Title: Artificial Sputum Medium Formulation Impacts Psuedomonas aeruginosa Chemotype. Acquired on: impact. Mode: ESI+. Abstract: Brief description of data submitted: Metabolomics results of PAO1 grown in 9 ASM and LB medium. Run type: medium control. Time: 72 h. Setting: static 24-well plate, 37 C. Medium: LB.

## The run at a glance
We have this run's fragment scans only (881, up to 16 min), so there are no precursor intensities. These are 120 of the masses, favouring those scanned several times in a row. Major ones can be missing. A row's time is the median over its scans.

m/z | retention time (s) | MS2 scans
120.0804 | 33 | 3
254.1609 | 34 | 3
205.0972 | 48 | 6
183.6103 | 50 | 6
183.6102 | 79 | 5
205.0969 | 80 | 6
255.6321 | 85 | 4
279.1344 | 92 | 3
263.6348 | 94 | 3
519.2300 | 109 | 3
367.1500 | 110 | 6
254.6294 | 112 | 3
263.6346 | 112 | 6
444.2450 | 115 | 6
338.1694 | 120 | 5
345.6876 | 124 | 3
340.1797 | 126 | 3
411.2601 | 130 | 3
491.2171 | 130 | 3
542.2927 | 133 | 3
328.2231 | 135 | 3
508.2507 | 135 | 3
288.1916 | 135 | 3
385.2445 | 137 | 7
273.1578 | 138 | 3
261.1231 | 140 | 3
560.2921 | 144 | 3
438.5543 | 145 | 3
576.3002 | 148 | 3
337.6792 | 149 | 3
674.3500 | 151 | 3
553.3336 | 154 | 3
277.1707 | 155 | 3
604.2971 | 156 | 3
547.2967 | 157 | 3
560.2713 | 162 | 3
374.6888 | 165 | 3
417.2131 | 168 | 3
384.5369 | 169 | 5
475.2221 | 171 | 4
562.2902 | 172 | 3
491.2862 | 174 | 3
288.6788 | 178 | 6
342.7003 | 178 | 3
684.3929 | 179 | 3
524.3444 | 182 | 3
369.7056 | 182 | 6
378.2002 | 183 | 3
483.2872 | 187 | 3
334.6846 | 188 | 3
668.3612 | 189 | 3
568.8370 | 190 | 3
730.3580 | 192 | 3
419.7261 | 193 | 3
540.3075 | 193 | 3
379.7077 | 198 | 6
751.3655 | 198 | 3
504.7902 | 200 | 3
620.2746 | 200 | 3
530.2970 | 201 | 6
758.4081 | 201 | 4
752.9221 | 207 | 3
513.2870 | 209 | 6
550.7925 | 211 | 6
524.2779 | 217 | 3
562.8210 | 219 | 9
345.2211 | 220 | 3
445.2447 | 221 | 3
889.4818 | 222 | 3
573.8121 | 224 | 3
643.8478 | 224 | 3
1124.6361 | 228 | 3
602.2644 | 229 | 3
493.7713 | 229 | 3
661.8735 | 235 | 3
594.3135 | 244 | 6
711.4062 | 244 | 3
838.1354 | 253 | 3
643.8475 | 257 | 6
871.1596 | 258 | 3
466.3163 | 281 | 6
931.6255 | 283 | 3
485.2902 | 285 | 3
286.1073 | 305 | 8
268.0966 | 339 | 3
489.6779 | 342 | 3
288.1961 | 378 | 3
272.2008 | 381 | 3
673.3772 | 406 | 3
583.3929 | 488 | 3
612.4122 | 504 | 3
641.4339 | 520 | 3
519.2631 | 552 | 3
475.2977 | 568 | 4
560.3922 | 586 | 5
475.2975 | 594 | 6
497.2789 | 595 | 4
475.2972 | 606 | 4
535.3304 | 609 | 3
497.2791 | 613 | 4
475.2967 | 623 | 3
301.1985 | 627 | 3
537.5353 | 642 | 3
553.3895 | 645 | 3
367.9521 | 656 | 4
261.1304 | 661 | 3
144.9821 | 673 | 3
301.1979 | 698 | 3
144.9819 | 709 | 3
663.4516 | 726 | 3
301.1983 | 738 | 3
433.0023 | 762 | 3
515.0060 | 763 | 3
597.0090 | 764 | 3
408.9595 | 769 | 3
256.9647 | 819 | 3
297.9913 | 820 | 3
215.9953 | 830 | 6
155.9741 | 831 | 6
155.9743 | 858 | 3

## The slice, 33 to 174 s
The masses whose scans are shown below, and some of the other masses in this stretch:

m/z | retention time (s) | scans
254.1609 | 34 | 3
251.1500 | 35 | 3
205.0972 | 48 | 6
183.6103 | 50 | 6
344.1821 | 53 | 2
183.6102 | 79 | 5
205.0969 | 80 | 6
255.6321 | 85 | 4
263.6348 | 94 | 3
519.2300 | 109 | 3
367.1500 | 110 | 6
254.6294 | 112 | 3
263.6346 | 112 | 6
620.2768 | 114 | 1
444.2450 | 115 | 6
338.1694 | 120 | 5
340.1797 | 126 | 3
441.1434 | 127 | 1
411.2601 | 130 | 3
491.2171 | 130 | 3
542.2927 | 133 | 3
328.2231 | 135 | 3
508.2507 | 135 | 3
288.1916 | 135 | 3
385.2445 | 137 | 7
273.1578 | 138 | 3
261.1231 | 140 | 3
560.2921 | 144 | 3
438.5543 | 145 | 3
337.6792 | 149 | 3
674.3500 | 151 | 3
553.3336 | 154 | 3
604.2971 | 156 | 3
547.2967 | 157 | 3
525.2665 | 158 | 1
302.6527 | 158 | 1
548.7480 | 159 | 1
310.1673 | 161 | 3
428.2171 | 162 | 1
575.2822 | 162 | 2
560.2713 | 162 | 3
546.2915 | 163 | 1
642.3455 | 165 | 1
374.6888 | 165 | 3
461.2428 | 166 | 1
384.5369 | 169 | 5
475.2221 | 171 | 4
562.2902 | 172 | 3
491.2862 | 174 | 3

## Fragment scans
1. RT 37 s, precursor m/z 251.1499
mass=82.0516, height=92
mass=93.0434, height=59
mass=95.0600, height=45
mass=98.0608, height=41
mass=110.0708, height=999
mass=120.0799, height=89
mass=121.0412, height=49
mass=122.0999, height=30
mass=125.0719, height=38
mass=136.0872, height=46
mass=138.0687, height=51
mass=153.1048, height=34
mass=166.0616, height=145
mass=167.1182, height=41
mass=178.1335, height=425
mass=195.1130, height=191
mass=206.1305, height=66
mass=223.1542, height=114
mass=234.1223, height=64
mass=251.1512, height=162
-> The ion is C12H19N4O2+. Likely class: Carboxylic acids and derivatives.

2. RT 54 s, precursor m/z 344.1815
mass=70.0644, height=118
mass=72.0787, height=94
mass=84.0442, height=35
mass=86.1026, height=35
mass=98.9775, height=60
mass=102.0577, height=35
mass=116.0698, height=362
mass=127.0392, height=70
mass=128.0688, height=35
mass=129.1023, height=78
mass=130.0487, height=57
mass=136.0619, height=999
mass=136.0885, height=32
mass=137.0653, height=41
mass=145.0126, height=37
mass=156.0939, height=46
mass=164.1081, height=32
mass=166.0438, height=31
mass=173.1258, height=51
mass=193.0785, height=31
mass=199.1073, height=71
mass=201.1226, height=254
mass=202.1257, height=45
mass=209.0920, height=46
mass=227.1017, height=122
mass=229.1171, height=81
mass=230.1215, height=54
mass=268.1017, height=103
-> The ion is C15H26N3O6+. Another ion of the same compound would help confirm this.

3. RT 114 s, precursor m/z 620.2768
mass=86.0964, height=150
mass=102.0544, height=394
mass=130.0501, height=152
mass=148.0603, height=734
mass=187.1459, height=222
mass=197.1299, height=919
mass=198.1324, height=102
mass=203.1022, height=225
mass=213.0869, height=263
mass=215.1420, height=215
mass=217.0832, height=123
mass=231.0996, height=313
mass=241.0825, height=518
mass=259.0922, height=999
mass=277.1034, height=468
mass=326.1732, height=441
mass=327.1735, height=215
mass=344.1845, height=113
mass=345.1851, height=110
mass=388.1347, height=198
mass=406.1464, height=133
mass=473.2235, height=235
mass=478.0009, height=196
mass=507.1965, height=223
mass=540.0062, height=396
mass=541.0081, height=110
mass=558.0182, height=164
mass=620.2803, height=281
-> Likely formula C25H41N5O13 ([M+H]+, ion C25H42N5O13+).

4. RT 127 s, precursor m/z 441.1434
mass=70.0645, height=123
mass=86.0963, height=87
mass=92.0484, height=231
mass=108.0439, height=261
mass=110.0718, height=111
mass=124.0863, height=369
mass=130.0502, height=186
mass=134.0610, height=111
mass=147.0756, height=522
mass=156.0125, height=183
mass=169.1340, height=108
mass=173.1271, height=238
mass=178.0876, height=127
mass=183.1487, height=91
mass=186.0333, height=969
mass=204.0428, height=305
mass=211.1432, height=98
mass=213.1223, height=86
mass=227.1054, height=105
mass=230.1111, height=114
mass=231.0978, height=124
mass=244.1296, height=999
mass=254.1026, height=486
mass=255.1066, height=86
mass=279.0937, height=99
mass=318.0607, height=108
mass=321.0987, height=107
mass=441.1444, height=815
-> Likely formula C18H24N4O7S ([M+H]+, ion C18H25N4O7S+). Likely class: Benzene and substituted derivatives.
Possible structures for C18H24N4O7S [M+H]+ (probability): Cc1cc(C)nc(NS(=O)(=O)c2ccc(NC3OC(CO)C(O)C(O)C3O)cc2)n1: 61% | other: 39%

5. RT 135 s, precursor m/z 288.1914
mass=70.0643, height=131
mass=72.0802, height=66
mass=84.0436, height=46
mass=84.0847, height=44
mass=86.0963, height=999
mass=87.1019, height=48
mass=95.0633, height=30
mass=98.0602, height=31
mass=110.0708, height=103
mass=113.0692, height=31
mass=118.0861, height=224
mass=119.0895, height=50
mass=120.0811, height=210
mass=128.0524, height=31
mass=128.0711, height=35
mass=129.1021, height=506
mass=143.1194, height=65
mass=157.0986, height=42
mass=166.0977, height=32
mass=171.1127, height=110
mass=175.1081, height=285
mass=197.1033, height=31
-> Likely formula C13H25N3O4 ([M+H]+, ion C13H26N3O4+). Likely class: Polypeptides.
Possible structures for C13H25N3O4 [M+H]+ (probability): Leu-Gly-Val, CC(C)CC(N)C(=O)NCC(=O)NC(C(=O)O)C(C)C: 27% | Ile-Gly-Val, CCC(C)C(N)C(=O)NCC(=O)NC(C(=O)O)C(C)C: 17% | other: 56%

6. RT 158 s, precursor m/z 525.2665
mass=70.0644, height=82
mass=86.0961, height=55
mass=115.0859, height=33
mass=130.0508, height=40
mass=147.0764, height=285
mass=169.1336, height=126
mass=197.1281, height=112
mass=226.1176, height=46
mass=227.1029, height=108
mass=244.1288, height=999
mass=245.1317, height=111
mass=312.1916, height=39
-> Best ion formula, uncertain: C23H37N6O8+.

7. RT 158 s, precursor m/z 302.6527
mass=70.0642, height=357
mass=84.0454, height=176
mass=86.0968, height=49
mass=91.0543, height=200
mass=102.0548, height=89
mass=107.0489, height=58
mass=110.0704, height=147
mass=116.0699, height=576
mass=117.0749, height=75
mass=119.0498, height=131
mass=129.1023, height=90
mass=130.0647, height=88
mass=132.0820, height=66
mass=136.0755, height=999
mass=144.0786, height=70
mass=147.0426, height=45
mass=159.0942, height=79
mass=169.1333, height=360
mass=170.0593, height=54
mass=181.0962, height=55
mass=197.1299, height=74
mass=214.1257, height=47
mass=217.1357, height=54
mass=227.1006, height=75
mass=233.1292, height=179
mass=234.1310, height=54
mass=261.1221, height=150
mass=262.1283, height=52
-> By mass alone: 102.0548 C4H8NO2+, 91.0543 C7H7+, 70.0642 C4H8N+. Possible markers: 91.0543 (benzyl or tropylium), 70.0642 (proline immonium). Formula: undetermined. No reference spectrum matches.

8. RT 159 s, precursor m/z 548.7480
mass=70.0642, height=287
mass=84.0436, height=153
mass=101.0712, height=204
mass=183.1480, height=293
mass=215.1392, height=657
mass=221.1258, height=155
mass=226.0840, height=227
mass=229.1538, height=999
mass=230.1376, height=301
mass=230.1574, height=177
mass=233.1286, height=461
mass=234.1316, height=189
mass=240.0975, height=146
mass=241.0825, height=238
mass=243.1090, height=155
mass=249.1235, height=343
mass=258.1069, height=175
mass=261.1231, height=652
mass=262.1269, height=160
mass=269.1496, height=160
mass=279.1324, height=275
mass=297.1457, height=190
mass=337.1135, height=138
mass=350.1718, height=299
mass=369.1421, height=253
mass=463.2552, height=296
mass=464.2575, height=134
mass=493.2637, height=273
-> By mass alone: 101.0712 C4H9N2O+, 84.0436 C4H6NO+, 70.0642 C4H8N+. Possible markers: 84.0436 (glutamate or glutamine fragment), 70.0642 (proline immonium). Formula: undetermined. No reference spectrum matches.

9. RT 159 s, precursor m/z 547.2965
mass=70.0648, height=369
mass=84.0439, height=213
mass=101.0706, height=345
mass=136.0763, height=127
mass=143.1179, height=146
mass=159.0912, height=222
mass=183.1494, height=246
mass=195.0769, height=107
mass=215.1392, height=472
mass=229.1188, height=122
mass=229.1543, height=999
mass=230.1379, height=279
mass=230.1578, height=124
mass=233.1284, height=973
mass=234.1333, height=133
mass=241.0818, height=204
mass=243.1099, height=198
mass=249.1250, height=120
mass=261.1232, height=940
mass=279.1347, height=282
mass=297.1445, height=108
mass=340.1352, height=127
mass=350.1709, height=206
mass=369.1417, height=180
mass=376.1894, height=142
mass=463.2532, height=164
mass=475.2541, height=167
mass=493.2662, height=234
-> Best ion formula, uncertain: C27H40N5O7+. What was isolated is the M+1 isotope of that ion.

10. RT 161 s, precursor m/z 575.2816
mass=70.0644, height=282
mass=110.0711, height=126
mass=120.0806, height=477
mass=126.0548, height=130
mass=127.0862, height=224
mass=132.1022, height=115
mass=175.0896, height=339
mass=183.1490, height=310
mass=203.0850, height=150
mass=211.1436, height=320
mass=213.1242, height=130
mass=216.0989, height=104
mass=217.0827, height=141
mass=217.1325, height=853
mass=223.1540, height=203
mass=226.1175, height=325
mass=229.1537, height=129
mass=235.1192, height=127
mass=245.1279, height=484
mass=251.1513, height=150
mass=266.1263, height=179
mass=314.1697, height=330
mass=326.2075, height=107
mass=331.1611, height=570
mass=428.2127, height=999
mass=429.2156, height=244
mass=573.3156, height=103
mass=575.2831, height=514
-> Tentatively NC(=O)CCC(NC(=O)C1CCCN1C(=O)C1CCCN1C(=O)C(N)Cc1ccccc1)C(=O)NC(CO)C(=O)O or a related isomer (C27H38N6O8, [M+H]+). Likely class: Polypeptides.

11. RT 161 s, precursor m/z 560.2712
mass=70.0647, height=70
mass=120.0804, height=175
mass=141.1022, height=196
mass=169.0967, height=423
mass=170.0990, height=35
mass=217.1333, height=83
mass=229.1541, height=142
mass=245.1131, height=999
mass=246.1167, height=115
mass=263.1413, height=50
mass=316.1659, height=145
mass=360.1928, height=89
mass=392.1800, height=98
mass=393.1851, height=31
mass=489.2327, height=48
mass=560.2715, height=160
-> Likely CC(N)C(=O)N1CCCC1C(=O)NC(Cc1ccccc1)C(=O)N1CCCC1C(=O)NC(CCC(=O)O)C(=O)O or a close isomer (C27H37N5O8, [M+H]+). Likely class: Polypeptides.

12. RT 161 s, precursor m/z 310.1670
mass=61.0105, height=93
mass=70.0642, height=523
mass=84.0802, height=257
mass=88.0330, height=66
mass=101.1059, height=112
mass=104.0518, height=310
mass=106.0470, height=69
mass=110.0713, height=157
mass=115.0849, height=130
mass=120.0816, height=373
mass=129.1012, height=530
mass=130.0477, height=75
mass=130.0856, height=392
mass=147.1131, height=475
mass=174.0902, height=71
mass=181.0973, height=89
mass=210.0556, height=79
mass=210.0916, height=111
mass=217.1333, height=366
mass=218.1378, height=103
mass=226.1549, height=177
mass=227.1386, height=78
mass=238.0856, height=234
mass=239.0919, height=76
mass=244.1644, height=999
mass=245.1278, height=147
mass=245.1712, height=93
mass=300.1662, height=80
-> By mass alone: 84.0802 C5H10N+, 70.0642 C4H8N+. Possible markers: 84.0802 (lysine or pipecolate immonium), 70.0642 (proline immonium). Formula: undetermined. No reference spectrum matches.

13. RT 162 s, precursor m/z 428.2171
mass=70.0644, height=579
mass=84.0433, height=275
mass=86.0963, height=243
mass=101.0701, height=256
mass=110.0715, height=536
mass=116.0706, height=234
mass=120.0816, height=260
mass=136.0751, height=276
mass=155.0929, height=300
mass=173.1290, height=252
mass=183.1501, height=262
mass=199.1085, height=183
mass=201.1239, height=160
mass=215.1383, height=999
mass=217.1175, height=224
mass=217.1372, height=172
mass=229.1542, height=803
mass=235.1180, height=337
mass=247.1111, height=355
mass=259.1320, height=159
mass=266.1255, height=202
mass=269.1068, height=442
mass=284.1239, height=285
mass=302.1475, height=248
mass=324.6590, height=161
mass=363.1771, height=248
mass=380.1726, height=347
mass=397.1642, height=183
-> Best ion formula, uncertain: C23H30N3O5+. Possibly formed in the source.

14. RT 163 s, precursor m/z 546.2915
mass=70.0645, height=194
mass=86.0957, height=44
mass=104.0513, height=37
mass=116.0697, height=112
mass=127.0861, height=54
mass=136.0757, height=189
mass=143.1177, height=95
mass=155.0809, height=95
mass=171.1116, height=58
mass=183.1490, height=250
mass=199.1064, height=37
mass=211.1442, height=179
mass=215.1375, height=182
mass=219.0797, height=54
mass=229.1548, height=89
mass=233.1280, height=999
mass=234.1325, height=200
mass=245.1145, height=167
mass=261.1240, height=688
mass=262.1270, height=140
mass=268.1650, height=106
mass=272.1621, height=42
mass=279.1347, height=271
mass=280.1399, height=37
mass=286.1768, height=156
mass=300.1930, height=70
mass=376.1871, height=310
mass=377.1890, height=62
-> Tentatively CC(N)C(=O)NC(C(=O)N1CCCC1C(=O)NC(Cc1ccc(O)cc1)C(=O)N1CCCC1C(=O)O)C(C)C or a related isomer (C27H39N5O7, [M+H]+). Likely class: Polypeptides.

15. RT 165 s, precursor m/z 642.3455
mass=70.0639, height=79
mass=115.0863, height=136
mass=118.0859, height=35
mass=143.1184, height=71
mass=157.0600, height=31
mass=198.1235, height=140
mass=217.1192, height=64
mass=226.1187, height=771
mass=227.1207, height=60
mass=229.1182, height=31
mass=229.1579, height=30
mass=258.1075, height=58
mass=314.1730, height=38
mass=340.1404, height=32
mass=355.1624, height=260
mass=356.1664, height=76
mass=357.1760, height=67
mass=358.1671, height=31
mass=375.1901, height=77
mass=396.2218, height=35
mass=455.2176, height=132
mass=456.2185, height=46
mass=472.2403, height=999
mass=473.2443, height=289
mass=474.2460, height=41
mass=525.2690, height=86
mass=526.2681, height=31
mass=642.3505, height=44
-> Likely formula C28H47N7O10 ([M+H]+, ion C28H48N7O10+). Likely class: Polypeptides.
Possible structures for C28H47N7O10 [M+H]+ (probability): CCC(C)C(NC(=O)CN)C(=O)N1CCCC1C(=O)NC(CCC(N)=O)C(=O)NC(CCC(=O)O)C(=O)NC(C(=O)O)C(C)C (in silico): 10% | other: 90%

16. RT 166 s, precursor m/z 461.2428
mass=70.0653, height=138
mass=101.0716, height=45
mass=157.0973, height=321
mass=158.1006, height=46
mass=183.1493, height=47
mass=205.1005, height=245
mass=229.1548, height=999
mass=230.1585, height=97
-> The ion is C20H37N4O6S+. Likely class: Carboxylic acids and derivatives.

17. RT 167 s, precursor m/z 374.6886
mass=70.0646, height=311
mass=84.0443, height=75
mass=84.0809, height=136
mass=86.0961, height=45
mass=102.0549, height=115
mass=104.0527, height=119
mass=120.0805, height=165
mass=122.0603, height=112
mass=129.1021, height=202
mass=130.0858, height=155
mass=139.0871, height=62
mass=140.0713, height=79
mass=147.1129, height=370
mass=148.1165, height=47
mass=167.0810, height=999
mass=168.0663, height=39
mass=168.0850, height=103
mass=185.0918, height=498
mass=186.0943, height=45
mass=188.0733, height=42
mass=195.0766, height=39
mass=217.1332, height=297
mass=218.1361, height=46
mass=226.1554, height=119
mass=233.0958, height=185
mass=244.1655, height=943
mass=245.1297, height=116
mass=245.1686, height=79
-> By mass alone: 147.1129 C6H15N2O2+, 129.1021 C6H13N2O+, 120.0805 C8H10N+, 84.0809 C5H10N+, 70.0646 C4H8N+. Possible markers: 120.0805 (phenylalanine immonium), 70.0646 (proline immonium). Formula: undetermined. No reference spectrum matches.

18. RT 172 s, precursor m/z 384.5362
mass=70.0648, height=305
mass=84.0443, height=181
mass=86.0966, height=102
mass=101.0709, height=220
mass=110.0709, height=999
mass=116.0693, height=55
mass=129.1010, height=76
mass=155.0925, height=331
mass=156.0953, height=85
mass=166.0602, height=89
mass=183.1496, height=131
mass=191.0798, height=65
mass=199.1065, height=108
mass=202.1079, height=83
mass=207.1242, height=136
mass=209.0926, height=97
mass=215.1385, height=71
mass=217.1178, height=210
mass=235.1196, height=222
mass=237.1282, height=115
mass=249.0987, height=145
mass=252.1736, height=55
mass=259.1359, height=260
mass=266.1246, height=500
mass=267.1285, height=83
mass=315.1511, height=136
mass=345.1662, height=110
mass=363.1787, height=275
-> By mass alone: 155.0925 C6H11N4O+, 110.0709 C5H8N3+, 101.0709 C4H9N2O+, 84.0443 C4H6NO+, 70.0648 C4H8N+. Possible markers: 110.0709 (histidine immonium), 84.0443 (glutamate or glutamine fragment), 70.0648 (proline immonium). Formula: undetermined. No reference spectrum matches.

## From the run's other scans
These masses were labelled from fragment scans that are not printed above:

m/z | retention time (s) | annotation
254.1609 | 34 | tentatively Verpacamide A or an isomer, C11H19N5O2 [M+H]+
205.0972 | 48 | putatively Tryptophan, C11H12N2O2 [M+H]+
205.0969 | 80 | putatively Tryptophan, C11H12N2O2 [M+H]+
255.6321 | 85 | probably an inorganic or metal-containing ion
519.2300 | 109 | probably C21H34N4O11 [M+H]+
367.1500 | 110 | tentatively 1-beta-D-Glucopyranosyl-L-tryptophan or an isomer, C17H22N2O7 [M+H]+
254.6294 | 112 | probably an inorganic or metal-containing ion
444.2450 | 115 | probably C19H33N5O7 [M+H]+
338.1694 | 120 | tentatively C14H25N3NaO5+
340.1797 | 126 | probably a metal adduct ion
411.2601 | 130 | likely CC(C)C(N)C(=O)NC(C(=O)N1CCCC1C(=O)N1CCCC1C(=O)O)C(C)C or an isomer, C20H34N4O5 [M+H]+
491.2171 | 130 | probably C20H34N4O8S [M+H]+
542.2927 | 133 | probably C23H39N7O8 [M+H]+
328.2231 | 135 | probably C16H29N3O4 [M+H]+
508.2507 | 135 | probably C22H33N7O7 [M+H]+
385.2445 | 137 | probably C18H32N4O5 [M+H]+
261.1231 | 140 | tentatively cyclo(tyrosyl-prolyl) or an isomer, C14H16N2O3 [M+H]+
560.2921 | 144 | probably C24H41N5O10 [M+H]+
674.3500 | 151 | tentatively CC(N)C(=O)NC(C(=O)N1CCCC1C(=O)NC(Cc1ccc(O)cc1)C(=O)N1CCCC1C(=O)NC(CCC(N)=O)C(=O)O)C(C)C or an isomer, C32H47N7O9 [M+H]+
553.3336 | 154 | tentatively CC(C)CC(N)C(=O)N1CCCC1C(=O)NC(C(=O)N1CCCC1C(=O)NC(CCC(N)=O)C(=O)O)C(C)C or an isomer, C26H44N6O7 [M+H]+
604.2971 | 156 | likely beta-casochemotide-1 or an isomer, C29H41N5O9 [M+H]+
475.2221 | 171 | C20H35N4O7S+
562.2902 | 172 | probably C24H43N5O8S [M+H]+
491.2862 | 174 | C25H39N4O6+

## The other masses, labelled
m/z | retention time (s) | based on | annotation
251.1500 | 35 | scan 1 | C12H19N4O2+
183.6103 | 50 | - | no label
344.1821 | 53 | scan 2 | probably C15H26N3O6+
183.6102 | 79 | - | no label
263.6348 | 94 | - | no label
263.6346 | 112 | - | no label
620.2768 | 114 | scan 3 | probably C25H41N5O13 [M+H]+
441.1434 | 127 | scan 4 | probably C18H24N4O7S [M+H]+
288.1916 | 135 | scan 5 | probably C13H25N3O4 [M+H]+
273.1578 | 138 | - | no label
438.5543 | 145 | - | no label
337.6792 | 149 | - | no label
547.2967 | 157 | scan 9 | perhaps an isotope peak of C27H40N5O7+
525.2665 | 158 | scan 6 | tentatively C23H37N6O8+
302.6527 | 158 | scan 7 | no label
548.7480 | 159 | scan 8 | no label
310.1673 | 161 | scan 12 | no label
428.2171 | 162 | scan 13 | tentatively C23H30N3O5+
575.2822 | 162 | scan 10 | tentatively NC(=O)CCC(NC(=O)C1CCCN1C(=O)C1CCCN1C(=O)C(N)Cc1ccccc1)C(=O)NC(CO)C(=O)O or an isomer, C27H38N6O8 [M+H]+
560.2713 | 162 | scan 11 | likely CC(N)C(=O)N1CCCC1C(=O)NC(Cc1ccccc1)C(=O)N1CCCC1C(=O)NC(CCC(=O)O)C(=O)O or an isomer, C27H37N5O8 [M+H]+
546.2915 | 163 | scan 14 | tentatively CC(N)C(=O)NC(C(=O)N1CCCC1C(=O)NC(Cc1ccc(O)cc1)C(=O)N1CCCC1C(=O)O)C(C)C or an isomer, C27H39N5O7 [M+H]+
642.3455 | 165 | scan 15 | probably C28H47N7O10 [M+H]+
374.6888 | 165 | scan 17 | no label
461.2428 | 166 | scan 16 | C20H37N4O6S+
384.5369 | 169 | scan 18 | no label